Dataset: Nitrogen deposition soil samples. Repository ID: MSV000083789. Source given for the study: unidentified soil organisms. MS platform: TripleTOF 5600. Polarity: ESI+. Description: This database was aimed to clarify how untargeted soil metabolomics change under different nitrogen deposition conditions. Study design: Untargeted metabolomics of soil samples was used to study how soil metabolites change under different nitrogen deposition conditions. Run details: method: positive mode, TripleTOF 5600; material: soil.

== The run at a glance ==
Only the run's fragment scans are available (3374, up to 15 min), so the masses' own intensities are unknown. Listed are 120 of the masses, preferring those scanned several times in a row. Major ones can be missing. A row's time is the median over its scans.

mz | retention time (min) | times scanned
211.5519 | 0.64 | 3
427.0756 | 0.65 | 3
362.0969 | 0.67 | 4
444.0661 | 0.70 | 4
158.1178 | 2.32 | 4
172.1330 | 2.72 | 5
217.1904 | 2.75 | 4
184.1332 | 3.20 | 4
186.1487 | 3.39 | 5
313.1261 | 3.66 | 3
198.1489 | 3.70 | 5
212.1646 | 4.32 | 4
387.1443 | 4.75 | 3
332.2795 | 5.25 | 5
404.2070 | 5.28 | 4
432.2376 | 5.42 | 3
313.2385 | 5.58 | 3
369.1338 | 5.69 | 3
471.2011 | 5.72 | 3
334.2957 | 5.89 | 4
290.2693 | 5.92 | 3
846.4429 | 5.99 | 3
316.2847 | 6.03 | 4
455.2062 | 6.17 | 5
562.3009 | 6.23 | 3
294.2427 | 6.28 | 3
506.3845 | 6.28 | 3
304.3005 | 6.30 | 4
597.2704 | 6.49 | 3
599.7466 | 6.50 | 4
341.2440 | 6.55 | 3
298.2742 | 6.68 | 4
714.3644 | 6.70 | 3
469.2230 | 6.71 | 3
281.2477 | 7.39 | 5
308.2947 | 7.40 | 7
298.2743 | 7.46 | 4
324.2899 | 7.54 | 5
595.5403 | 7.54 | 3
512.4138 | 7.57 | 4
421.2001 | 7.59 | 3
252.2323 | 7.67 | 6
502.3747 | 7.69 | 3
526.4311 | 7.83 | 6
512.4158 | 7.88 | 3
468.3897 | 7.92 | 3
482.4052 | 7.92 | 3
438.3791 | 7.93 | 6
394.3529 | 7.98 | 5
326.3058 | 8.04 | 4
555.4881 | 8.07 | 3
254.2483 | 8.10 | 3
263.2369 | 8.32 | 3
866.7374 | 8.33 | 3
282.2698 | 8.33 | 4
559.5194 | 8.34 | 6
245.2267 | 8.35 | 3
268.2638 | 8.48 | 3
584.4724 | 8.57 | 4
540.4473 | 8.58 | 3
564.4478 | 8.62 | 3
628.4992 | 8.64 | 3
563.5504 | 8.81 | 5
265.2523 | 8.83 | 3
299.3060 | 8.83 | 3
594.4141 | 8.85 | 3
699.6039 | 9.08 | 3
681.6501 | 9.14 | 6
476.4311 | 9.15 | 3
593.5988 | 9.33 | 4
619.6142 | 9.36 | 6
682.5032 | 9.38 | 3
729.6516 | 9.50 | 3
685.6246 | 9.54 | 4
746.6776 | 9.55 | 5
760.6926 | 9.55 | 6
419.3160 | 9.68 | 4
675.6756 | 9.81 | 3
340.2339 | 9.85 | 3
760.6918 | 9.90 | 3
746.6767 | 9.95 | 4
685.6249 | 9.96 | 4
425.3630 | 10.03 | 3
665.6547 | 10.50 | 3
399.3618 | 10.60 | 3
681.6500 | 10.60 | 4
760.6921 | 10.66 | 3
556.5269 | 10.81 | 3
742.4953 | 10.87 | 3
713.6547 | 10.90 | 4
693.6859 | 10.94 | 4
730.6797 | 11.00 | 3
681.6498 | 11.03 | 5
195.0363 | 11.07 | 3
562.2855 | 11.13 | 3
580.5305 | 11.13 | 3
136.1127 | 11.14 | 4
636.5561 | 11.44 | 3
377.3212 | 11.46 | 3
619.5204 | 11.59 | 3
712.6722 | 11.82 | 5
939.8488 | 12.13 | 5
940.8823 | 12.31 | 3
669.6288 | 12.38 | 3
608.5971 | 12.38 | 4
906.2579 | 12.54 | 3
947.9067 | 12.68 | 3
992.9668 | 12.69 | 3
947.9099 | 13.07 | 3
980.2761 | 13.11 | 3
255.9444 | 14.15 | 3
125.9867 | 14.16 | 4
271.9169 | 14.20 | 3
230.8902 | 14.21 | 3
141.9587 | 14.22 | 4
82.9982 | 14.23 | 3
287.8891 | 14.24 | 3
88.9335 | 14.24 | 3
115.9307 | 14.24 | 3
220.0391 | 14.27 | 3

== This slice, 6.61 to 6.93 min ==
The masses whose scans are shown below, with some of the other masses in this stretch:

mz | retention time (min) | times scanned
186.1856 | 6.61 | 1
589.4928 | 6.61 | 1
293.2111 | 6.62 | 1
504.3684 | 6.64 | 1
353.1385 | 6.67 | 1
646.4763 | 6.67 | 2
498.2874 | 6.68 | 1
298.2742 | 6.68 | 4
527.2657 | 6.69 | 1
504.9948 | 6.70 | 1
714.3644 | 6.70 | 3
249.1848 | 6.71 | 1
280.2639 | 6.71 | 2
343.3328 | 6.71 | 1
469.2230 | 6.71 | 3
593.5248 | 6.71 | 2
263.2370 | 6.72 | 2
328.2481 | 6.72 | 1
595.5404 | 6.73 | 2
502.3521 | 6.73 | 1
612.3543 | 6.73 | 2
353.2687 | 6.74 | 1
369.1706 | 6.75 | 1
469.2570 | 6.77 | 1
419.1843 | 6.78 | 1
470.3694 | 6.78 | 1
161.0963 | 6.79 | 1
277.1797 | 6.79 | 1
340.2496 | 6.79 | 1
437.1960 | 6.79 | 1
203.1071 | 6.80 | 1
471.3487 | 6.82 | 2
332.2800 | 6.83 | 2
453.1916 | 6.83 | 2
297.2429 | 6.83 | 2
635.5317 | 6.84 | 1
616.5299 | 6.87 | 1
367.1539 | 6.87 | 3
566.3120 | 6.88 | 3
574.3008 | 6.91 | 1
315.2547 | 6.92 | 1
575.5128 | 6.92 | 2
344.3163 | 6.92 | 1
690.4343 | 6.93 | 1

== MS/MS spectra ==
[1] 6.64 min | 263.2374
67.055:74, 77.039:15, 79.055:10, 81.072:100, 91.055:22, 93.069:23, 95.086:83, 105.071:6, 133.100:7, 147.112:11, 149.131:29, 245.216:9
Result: Ion formula C18H31O+; adduct and structure open. A better scan would help confirm this. Confidence 0.91.

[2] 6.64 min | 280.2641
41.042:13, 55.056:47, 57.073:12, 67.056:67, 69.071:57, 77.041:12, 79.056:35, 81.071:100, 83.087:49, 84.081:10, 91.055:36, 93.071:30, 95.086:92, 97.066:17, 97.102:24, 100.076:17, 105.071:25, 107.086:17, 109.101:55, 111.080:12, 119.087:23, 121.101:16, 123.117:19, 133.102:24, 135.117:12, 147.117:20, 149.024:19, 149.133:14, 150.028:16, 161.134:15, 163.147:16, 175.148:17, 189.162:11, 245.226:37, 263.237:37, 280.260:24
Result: A weak lead: FA 18:2 amide, C18H33NO, [M+H]+. Confidence 0.66.

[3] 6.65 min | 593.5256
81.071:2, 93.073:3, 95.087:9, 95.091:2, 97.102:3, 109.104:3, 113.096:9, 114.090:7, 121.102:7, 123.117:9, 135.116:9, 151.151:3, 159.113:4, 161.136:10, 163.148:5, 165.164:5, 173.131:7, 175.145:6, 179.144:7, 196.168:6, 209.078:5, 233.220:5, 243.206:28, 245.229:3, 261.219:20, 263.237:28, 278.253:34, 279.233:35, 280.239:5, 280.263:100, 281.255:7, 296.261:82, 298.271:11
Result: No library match. Formula candidates: C36H69N2O4+ 0.45. By mass alone: 123.117 C9H15+, 121.102 C9H13+, 95.087 C7H11+.

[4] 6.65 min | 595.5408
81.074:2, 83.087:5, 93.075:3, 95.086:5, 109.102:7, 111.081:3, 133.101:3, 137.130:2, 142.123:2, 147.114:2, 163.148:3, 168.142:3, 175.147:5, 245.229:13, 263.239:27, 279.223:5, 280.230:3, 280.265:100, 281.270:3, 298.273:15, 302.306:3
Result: Best ion formula, uncertain: C36H71N2O4+. Confidence 0.65.

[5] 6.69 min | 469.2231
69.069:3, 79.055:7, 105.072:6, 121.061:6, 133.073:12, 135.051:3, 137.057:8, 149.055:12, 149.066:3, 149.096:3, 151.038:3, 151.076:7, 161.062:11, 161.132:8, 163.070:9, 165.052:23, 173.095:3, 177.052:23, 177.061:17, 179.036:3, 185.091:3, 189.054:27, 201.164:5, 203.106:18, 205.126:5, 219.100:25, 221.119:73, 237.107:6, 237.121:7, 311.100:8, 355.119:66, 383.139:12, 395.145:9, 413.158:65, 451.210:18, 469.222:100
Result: Best ion formula, uncertain: C27H33O7+. A better scan would help confirm this. Confidence 0.77.

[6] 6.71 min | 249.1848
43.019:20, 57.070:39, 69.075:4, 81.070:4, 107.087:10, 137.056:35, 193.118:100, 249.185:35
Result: Ion formula C16H25O2+; adduct and structure open. A better scan would help confirm this. Much of the strong signal is not assigned to this ion.

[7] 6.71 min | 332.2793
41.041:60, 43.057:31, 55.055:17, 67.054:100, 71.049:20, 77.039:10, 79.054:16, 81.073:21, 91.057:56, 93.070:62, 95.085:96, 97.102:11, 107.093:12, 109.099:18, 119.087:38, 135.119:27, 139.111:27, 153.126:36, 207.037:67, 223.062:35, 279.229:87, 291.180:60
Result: Assigned ions: 95.085 C7H11+, 67.054 C5H7+. Best ion formula, uncertain: C18H38NO4+.

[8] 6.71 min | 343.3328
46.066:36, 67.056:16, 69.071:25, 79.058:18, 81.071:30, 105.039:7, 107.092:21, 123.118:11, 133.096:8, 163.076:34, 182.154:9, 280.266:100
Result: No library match. Formula candidates: C20H43N2O2+ 0.67. If right, neutral C20H42N2O2, [M+H]+. Under C20H43N2O2+: assigned product ions: 280.266 C18H34NO+, 81.071 C6H9+, 46.066 C2H8N+.

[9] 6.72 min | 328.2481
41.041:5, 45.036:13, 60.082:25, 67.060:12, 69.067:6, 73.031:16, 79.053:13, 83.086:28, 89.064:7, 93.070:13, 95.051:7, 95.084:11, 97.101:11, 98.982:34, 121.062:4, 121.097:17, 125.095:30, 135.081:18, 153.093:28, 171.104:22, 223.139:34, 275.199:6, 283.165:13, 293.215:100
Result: Best ion formula, uncertain: C18H34NO4+. A better scan would help confirm this.

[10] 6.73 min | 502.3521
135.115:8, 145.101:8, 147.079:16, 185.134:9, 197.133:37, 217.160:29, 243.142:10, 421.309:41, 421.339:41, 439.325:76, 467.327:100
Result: Best ion formula, uncertain: C30H48NO5+. Another ion of the same compound would help confirm this. Confidence 0.73.

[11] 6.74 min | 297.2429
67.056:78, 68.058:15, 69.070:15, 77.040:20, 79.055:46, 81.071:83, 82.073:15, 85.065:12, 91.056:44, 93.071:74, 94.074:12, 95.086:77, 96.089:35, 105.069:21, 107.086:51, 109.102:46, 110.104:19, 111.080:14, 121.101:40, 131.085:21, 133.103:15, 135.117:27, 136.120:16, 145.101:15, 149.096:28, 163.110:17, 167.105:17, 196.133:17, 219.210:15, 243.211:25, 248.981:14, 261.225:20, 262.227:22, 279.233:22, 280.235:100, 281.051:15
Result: Ion formula C18H33O3+; adduct and structure open. Confidence 0.98.

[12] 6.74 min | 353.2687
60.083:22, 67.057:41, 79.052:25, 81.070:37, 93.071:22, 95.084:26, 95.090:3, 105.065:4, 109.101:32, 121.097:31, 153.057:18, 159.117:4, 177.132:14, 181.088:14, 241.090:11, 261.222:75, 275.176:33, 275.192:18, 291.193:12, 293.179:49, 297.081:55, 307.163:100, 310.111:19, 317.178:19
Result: Best ion formula, uncertain: C21H37O4+. A better scan would help confirm this. Much of the strong signal is not assigned to this ion.

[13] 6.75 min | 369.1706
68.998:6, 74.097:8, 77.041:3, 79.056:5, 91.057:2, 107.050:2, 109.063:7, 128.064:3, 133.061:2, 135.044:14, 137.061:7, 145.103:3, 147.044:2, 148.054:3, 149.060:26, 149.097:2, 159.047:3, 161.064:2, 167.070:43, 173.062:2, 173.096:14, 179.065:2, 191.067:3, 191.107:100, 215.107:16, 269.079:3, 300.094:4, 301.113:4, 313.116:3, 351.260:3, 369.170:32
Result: Best ion formula, uncertain: C22H25O5+. Confidence 0.51.

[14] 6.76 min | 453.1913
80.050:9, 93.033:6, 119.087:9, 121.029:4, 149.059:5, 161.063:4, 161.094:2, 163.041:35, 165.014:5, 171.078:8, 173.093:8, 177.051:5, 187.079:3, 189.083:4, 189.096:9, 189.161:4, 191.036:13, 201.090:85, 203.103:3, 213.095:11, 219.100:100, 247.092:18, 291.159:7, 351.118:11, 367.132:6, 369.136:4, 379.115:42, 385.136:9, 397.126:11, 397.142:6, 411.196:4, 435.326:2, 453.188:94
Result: Assigned ions: 397.126 C22H21O7+, 379.115 C22H19O6+, 219.100 C13H15O3+, 201.090 C13H13O2+, 191.036 C10H7O4+, 119.087 C9H11+. Ion formula C26H29O7+; adduct and structure open. Confidence 0.94.

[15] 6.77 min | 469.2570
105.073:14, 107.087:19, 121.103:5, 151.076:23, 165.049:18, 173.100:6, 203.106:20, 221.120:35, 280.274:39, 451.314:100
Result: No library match. Formula: undetermined. By mass alone: 121.103 C9H13+, 107.087 C8H11+.

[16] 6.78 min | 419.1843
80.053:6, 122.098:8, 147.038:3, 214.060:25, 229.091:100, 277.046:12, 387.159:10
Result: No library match. Formula candidates: C18H31N2O7S+ 0.08. By mass alone: 122.098 C8H12N+.

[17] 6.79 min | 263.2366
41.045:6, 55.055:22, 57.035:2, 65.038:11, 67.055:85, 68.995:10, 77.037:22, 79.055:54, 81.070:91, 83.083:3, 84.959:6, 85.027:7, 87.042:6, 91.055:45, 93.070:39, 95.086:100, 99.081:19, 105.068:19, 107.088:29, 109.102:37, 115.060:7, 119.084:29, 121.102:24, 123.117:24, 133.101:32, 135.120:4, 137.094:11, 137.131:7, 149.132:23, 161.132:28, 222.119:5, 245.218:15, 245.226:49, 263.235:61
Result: Ion formula C18H31O+; adduct and structure open. Confidence 1.00. Class: Fatty Acyls.

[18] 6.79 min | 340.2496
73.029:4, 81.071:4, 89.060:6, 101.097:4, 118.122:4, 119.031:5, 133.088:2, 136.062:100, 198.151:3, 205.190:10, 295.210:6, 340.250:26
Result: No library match. Formula candidates: C19H34NO4+ 0.66. Under C19H34NO4+: fragments: 136.062 C4H10NO4+, 73.029 C3H5O2+.

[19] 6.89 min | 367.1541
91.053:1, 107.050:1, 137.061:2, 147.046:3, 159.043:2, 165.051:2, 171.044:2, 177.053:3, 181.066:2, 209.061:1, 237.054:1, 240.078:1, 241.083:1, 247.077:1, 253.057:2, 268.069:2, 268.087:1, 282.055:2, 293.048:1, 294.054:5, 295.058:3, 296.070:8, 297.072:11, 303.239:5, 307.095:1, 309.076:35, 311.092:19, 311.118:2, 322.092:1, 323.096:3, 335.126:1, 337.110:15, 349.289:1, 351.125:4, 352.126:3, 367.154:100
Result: Assigned product ions: 351.125 C21H19O5+, 337.110 C20H17O5+, 311.092 C18H15O5+, 309.076 C18H13O5+, 295.058 C17H11O5+, 177.053 C10H9O3+. Ion C22H23O5+, likely [M+H]+ of C22H22O5; structure open. Confidence 0.96.

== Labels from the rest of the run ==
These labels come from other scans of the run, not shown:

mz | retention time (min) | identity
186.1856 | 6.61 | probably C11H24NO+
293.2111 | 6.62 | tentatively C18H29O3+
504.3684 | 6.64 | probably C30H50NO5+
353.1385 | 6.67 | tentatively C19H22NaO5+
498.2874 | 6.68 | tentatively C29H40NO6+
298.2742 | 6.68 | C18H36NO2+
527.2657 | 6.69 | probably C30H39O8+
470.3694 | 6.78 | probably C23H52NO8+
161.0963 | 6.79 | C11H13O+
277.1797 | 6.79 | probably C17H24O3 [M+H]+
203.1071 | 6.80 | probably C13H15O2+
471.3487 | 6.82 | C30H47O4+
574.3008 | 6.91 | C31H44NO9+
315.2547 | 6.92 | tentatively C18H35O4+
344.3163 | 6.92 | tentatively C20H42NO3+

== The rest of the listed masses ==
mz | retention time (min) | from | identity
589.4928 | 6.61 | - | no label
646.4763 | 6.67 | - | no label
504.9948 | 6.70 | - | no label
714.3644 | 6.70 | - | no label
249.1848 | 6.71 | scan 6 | probably C16H25O2+ (the spectrum may be mixed)
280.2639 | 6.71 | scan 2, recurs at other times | tentatively FA 18:2 amide, C18H33NO [M+H]+ (perhaps background, or a peak's tail)
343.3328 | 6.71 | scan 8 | no label
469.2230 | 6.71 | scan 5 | tentatively C27H33O7+
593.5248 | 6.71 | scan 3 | no label
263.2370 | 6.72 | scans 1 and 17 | probably C18H31O+
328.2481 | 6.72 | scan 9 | tentatively C18H34NO4+
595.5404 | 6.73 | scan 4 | tentatively C36H71N2O4+
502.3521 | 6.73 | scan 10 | tentatively C30H48NO5+
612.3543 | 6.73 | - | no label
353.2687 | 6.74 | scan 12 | tentatively C21H37O4+ (the spectrum may be mixed)
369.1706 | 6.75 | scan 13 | tentatively C22H25O5+
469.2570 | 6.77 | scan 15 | no label
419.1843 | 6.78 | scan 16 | no label
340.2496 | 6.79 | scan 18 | no label
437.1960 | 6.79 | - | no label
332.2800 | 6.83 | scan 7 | tentatively C18H38NO4+
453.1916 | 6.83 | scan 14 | C26H29O7+
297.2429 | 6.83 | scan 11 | C18H33O3+
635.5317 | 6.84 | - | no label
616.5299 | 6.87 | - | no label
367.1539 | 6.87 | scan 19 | probably C22H22O5 [M+H]+
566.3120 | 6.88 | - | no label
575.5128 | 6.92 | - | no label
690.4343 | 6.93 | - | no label